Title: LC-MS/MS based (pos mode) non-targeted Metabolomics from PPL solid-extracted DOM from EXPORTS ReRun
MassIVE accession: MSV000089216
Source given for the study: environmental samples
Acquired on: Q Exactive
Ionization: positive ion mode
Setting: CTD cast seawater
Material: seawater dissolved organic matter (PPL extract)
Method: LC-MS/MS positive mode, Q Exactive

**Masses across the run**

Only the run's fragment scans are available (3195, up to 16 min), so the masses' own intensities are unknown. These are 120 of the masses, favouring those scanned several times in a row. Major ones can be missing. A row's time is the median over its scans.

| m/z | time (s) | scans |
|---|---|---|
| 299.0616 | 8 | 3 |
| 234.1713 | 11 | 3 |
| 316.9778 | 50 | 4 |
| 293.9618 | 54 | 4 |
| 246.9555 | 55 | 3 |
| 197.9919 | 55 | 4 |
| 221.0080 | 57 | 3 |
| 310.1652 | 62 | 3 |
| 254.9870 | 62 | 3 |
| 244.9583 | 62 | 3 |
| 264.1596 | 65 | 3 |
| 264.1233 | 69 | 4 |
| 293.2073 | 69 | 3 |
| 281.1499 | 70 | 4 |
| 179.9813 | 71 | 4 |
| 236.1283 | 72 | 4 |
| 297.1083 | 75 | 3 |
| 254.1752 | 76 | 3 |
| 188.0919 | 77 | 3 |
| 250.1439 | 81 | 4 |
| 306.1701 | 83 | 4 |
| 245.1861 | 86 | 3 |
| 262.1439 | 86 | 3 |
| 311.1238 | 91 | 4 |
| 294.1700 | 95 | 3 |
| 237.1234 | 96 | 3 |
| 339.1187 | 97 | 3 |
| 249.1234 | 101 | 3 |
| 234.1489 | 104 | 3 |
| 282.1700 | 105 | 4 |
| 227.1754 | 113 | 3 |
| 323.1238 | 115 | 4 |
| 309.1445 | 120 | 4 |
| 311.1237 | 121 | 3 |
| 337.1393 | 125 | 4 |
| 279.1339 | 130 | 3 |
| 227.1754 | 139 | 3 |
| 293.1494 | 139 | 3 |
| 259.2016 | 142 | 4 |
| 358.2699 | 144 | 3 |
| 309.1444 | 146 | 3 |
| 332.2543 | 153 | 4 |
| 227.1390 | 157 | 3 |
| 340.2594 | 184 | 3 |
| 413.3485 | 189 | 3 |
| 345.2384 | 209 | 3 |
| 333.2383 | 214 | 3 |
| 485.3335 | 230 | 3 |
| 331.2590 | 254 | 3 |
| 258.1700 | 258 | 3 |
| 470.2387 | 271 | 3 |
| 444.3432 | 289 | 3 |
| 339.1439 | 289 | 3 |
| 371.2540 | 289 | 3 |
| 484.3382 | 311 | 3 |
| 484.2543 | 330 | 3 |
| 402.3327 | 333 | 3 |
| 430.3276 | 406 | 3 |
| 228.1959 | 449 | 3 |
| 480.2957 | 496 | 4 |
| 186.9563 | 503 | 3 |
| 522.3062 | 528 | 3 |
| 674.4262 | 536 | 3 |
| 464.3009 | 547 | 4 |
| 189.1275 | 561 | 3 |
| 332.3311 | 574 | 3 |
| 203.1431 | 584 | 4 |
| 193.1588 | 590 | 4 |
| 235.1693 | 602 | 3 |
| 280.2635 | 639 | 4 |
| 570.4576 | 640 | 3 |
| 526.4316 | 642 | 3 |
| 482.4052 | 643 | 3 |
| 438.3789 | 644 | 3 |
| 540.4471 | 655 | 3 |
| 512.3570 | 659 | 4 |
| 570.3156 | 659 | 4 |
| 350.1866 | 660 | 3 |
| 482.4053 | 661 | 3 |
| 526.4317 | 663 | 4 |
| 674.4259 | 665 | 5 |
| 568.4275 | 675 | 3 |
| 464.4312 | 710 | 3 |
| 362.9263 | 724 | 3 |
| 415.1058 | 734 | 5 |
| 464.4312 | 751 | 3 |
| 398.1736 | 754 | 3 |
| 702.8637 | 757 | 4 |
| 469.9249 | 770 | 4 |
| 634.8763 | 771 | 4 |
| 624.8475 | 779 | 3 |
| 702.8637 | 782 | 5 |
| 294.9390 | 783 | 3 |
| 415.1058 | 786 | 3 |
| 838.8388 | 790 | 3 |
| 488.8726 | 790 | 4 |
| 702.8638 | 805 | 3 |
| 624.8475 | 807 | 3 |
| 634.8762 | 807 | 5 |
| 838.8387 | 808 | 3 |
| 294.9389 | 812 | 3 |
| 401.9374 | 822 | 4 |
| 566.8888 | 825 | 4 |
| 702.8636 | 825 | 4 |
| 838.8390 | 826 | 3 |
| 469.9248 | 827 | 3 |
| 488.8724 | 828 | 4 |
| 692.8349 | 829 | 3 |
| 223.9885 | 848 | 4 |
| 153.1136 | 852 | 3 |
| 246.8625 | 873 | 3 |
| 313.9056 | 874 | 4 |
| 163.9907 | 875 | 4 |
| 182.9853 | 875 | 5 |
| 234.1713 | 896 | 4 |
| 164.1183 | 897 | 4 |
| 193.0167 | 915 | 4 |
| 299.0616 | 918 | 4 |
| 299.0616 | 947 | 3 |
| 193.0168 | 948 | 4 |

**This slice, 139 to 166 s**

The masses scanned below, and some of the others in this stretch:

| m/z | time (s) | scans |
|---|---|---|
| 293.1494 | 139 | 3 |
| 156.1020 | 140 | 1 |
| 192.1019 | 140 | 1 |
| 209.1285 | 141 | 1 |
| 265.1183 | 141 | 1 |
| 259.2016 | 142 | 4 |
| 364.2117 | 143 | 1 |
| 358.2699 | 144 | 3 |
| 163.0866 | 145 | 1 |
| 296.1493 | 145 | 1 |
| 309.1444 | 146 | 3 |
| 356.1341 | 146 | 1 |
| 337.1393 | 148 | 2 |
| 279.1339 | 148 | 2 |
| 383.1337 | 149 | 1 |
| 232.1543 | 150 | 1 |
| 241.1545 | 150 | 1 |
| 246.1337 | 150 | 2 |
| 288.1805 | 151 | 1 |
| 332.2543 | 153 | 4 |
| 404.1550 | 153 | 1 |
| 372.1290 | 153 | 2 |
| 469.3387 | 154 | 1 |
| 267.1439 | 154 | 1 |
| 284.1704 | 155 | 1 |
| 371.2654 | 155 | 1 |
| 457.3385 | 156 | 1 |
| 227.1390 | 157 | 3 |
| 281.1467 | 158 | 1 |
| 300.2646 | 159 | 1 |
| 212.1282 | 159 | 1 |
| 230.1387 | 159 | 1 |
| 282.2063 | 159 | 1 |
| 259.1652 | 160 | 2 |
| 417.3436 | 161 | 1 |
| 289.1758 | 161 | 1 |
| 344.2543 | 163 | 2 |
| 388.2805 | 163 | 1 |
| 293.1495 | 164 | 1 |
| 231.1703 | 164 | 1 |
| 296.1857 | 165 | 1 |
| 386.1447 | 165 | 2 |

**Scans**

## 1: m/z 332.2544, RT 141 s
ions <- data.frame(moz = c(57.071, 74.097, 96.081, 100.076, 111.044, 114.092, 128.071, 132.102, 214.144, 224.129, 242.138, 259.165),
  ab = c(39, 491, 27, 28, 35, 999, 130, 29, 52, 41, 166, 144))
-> Ion formula probably C16H34N3O4+. Confidence 0.61.
Peak formulas, by exact mass: 74.097: C4H12N+; 114.092: C6H12NO+; 128.071: C6H10NO2+; 214.144: C11H20NO3+; 259.165: C12H23N2O4+

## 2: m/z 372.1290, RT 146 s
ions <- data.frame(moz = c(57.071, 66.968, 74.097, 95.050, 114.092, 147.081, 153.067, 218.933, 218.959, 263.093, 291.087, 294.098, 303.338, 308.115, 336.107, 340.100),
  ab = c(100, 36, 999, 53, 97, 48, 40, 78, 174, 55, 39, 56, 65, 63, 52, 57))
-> Composition C16H22NO9+; not identified further. A better scan would help confirm this. Confidence 0.93.
Peak formulas, by exact mass: 57.071: C4H9+; 74.097: C4H12N+; 95.050: C6H7O+; 114.092: C6H12NO+; 147.081: C10H11O+; 263.093: C14H15O5+; 294.098: C14H16NO6+

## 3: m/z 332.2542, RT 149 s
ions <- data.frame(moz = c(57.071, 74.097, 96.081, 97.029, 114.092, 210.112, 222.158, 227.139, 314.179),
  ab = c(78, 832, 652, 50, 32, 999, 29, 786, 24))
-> Low-mass fragments fit 97.029 C5H5O2+, 96.081 C6H10N+, 74.097 C4H12N+.

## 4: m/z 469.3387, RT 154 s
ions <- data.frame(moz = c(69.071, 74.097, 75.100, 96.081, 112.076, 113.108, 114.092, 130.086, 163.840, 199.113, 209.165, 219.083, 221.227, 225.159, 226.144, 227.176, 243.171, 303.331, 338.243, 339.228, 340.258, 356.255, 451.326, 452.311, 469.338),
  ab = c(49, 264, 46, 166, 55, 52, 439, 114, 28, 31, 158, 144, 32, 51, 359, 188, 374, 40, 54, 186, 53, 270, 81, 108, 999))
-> Composition C24H45N4O5+; not identified further. Confidence 0.99.
Peak formulas, by exact mass: 69.071: C5H9+; 74.097: C4H12N+; 96.081: C6H10N+; 112.076: C6H10NO+; 113.108: C6H13N2+; 114.092: C6H12NO+; 130.086: C6H12NO2+; 199.113: C14H15O+; 209.165: C12H21N2O+; 221.227: C16H29+; 226.144: C12H20NO3+; 227.176: C12H23N2O2+; 243.171: C12H23N2O3+; 339.228: C18H31N2O4+; 356.255: C18H34N3O4+; 469.338: C24H45N4O5+ precursor

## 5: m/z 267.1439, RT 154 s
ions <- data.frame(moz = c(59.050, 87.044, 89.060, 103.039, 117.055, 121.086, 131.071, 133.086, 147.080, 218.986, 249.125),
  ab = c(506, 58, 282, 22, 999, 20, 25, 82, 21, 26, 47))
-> C11H23O7+; most likely C11H22O7 as [M+H]+. No structure assigned. Confidence 0.96. Likely class: Carboxylic acids and derivatives.
Ranked candidates for C11H22O7 [M+H]+: COC(=O)COCCOCCOCCOCCO, p=22%; none of these, p=78%
Peak formulas, by exact mass: 59.050: C3H7O+; 87.044: C4H7O2+; 89.060: C4H9O2+; 117.055: C5H9O3+; 133.086: C6H13O3+

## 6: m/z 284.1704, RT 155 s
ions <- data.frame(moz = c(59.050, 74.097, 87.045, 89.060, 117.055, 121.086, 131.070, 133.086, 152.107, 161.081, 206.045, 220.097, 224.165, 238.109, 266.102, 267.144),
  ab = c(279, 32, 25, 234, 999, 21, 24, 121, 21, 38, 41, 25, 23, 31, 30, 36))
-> Comes out with scan 5, and together they fit one molecule, C11H22O7, as [M+H]+ there and [M+NH4]+ here. The ion is then C11H26NO7+.
Ranked candidates for C11H22O7 [M+NH4]+: COC(=O)COCCOCCOCCOCCO, p=19%; none of these, p=81%
Peak formulas, by exact mass: 59.050: C3H7O+; 89.060: C4H9O2+; 117.055: C5H9O3+; 133.086: C6H13O3+

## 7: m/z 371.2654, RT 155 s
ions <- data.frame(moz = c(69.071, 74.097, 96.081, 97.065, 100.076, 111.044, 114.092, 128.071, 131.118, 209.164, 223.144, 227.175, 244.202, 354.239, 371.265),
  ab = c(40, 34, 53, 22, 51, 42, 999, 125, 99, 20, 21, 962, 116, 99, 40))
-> C18H35N4O4+; most likely C18H34N4O4 as [M+H]+. No structure assigned. Confidence 0.97. Likely class: Fatty Acyls.
Ranked candidates for C18H34N4O4 [M+H]+: NC(=O)CCCCCNC(=O)CCCCCNC(=O)CCCCC(N)=O (in silico), p=22%; none of these, p=78%
Peak formulas, by exact mass: 96.081: C6H10N+; 100.076: C5H10NO+; 111.044: C6H7O2+; 114.092: C6H12NO+; 128.071: C6H10NO2+; 131.118: C6H15N2O+; 227.175: C12H23N2O2+; 244.202: C12H26N3O2+; 371.265: C18H35N4O4+ precursor

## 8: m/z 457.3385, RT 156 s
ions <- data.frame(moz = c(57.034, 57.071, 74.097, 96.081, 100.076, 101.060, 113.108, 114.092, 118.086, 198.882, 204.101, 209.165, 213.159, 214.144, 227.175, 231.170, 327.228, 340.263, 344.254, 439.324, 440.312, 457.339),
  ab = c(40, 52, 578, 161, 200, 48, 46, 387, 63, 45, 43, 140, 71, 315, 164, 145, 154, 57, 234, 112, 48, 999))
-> C23H45N4O5+; most likely C23H44N4O5 as [M+H]+. No structure assigned. Confidence 0.97. Likely class: Carboxylic acids and derivatives.
Ranked candidates for C23H44N4O5 [M+H]+: COC(=O)CCCNC(=O)CCCCCNC(=O)CCCCCNC(=O)CCCCCN (in silico), p=12%; none of these, p=88%
Peak formulas, by exact mass: 57.034: C3H5O+; 57.071: C4H9+; 74.097: C4H12N+; 96.081: C6H10N+; 100.076: C5H10NO+; 101.060: C5H9O2+; 113.108: C6H13N2+; 114.092: C6H12NO+; 118.086: C5H12NO2+; 209.165: C12H21N2O+; 213.159: C11H21N2O2+; 214.144: C11H20NO3+; 231.170: C11H23N2O3+; 327.228: C17H31N2O4+; 440.312: C23H42N3O5+; 457.339: C23H45N4O5+ precursor

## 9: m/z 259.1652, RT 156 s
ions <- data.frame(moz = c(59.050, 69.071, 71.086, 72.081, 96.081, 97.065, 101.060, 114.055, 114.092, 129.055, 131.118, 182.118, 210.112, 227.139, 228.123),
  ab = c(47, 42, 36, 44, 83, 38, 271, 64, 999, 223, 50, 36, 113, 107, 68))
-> C12H23N2O4+; most likely C12H22N2O4 as [M+H]+. No structure assigned. Confidence 0.93. Likely class: Fatty Acyls.
Peak formulas, by exact mass: 59.050: C3H7O+; 69.071: C5H9+; 72.081: C4H10N+; 96.081: C6H10N+; 101.060: C5H9O2+; 114.055: C5H8NO2+; 114.092: C6H12NO+; 129.055: C6H9O3+; 131.118: C6H15N2O+; 210.112: C11H16NO3+; 227.139: C11H19N2O3+; 228.123: C11H18NO4+

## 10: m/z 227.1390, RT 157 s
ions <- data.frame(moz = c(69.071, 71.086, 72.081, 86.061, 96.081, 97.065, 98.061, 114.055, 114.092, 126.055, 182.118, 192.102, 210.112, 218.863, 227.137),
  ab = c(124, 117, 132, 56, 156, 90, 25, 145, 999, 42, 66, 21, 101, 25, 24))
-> Composition C11H19N2O3+; not identified further. Confidence 1.00.
Peak formulas, by exact mass: 69.071: C5H9+; 71.086: C5H11+; 72.081: C4H10N+; 86.061: C4H8NO+; 96.081: C6H10N+; 97.065: C6H9O+; 114.055: C5H8NO2+; 114.092: C6H12NO+; 126.055: C6H8NO2+; 182.118: C10H16NO2+; 210.112: C11H16NO3+

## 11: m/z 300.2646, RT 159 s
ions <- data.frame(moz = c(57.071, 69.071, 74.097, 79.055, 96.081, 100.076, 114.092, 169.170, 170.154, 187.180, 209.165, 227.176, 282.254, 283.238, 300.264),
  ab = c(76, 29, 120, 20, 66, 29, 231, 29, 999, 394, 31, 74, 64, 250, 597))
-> C16H34N3O2+; most likely C16H33N3O2 as [M+H]+. No structure assigned. Confidence 0.99.
Peak formulas, by exact mass: 57.071: C4H9+; 74.097: C4H12N+; 96.081: C6H10N+; 114.092: C6H12NO+; 170.154: C10H20NO+; 187.180: C10H23N2O+; 227.176: C12H23N2O2+; 282.254: C16H32N3O+; 283.238: C16H31N2O2+; 300.264: C16H34N3O2+ precursor

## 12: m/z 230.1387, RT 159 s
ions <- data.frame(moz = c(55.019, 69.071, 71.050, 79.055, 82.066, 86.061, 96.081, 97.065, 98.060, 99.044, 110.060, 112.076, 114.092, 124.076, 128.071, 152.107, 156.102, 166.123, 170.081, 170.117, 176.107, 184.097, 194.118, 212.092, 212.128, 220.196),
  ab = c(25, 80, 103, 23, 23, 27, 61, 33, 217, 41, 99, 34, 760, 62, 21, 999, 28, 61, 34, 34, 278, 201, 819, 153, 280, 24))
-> C11H20NO4+; most likely C11H19NO4 as [M+H]+. No structure assigned. Confidence 0.99.
Peak formulas, by exact mass: 69.071: C5H9+; 71.050: C4H7O+; 96.081: C6H10N+; 98.060: C5H8NO+; 99.044: C5H7O2+; 110.060: C6H8NO+; 114.092: C6H12NO+; 124.076: C7H10NO+; 152.107: C9H14NO+; 166.123: C10H16NO+; 176.107: C11H14NO+; 184.097: C9H14NO3+; 194.118: C11H16NO2+; 212.128: C11H18NO3+

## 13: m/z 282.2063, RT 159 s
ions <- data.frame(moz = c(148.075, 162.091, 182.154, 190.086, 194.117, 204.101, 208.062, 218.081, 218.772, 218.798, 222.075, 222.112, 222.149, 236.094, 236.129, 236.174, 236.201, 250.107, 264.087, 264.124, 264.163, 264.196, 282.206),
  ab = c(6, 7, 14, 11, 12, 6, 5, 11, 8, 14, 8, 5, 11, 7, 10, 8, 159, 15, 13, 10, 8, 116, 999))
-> Composition C16H28NO3+; not identified further. Confidence 0.99.
Peak formulas, by exact mass: 182.154: C11H20NO+; 194.117: C11H16NO2+; 222.149: C13H20NO2+; 236.201: C15H26NO+; 264.196: C16H26NO2+; 282.206: C16H28NO3+ precursor

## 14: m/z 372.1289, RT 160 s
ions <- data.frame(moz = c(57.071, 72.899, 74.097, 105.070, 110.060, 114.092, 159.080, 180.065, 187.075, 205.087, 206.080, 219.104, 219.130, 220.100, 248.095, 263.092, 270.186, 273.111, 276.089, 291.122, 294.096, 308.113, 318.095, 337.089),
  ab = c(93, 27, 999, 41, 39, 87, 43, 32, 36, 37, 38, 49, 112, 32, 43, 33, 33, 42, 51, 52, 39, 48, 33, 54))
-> Composition C16H22NO9+; not identified further. A better scan would help confirm this. Confidence 0.92.
Peak formulas, by exact mass: 57.071: C4H9+; 105.070: C8H9+; 159.080: C11H11O+; 308.113: C15H18NO6+

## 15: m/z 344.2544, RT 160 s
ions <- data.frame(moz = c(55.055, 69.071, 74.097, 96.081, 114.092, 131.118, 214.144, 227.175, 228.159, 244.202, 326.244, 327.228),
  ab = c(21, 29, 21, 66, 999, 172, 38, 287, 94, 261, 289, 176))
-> C17H34N3O4+; most likely C17H33N3O4 as [M+H]+. No structure assigned. Confidence 0.90.
Peak formulas, by exact mass: 96.081: C6H10N+; 114.092: C6H12NO+; 131.118: C6H15N2O+; 227.175: C12H23N2O2+; 228.159: C12H22NO3+; 244.202: C12H26N3O2+

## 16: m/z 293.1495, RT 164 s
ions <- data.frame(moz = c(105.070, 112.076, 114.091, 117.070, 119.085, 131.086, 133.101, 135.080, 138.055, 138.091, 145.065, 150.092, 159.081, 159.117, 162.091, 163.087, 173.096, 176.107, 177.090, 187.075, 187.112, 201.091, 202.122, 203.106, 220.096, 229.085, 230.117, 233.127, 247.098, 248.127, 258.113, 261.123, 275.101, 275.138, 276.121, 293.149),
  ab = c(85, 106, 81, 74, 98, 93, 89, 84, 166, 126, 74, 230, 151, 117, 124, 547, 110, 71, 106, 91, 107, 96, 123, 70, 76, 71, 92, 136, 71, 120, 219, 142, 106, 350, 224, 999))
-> Composition C15H21N2O4+; not identified further. Confidence 0.99.
Peak formulas, by exact mass: 105.070: C8H9+; 112.076: C6H10NO+; 114.091: C6H12NO+; 117.070: C9H9+; 119.085: C9H11+; 131.086: C10H11+; 133.101: C10H13+; 135.080: C9H11O+; 138.055: C7H8NO2+; 138.091: C8H12NO+; 145.065: C10H9O+; 150.092: C9H12NO+; 159.081: C11H11O+; 159.117: C12H15+; 162.091: C10H12NO+; 163.087: C9H11N2O+; 173.096: C12H13O+; 176.107: C11H14NO+; 187.112: C13H15O+; 247.098: C14H15O4+; 258.113: C15H16NO3+; 293.149: C15H21N2O4+ precursor

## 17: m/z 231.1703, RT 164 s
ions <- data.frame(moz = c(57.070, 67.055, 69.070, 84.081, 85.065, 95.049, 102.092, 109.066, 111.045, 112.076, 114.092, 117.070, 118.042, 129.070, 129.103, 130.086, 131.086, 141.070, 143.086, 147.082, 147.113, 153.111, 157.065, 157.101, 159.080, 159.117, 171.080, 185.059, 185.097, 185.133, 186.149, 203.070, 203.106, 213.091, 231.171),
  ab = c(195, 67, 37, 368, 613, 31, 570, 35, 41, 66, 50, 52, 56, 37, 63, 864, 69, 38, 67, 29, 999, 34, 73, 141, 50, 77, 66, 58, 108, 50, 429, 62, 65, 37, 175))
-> C11H23N2O3+; most likely C11H22N2O3 as [M+H]+. No structure assigned. Confidence 0.98.
Peak formulas, by exact mass: 57.070: C4H9+; 67.055: C5H7+; 84.081: C5H10N+; 85.065: C5H9O+; 102.092: C5H12NO+; 111.045: C6H7O2+; 112.076: C6H10NO+; 114.092: C6H12NO+; 117.070: C9H9+; 129.103: C6H13N2O+; 130.086: C6H12NO2+; 131.086: C10H11+; 147.113: C6H15N2O2+; 186.149: C10H20NO2+; 231.171: C11H23N2O3+ precursor

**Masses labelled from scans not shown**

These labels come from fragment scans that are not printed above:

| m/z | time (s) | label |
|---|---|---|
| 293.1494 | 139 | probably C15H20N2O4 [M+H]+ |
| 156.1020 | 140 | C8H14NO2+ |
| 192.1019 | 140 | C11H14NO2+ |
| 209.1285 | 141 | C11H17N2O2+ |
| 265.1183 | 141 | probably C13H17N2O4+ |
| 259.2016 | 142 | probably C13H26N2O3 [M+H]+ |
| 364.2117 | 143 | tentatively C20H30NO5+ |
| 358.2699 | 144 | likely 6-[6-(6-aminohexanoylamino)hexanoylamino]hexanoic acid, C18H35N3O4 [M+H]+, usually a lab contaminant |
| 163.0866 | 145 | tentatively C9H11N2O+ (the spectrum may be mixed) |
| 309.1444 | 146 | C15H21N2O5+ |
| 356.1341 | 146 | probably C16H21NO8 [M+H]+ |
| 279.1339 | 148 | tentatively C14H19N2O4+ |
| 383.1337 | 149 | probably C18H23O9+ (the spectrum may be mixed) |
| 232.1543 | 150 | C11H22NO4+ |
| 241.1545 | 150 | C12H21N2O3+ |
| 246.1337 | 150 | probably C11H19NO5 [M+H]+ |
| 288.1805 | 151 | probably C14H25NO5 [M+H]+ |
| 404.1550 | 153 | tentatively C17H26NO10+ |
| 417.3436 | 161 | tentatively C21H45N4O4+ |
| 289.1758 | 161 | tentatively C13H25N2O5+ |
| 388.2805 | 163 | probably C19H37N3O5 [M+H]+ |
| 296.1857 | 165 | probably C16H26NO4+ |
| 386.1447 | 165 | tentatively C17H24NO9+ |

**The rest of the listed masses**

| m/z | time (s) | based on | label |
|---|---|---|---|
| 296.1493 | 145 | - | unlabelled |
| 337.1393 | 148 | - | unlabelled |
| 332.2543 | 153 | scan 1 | tentatively C16H34N3O4+ |
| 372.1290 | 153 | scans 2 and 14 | probably C16H22NO9+ |
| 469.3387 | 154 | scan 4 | C24H45N4O5+ |
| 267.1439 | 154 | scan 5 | probably C11H22O7 [M+H]+ |
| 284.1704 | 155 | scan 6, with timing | probably [M+NH4]+ of the molecule that gives 267.1439 (C11H22O7) |
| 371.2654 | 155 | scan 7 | probably C18H34N4O4 [M+H]+ |
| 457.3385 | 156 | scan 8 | probably C23H44N4O5 [M+H]+ |
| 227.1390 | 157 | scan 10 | C11H19N2O3+ |
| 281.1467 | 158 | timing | probably [M+Na]+ of the molecule that gives 259.1652 (C12H22N2O4) |
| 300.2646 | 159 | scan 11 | probably C16H33N3O2 [M+H]+ |
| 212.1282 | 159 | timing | probably [M+H-H2O]+ of the molecule that gives 230.1387 (C11H19NO4) |
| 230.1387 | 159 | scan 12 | probably C11H19NO4 [M+H]+ |
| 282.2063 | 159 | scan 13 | C16H28NO3+ |
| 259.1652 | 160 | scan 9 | probably C12H22N2O4 [M+H]+ |
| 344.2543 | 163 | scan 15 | probably C17H33N3O4 [M+H]+ |
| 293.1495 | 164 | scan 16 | C15H21N2O4+ |
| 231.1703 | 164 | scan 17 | probably C11H22N2O3 [M+H]+ |

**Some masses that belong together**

- At 154 s, 2 masses probably come from one molecule, C11H22O7: 267.1439 [M+H]+ and 284.1704 [M+NH4]+.
- At 159 s, 2 masses probably come from one molecule, C11H19NO4: 230.1387 [M+H]+ and 212.1282 [M+H-H2O]+.
- At 160 s, 2 masses probably come from one molecule, C12H22N2O4: 259.1652 [M+H]+ and 281.1467 [M+Na]+.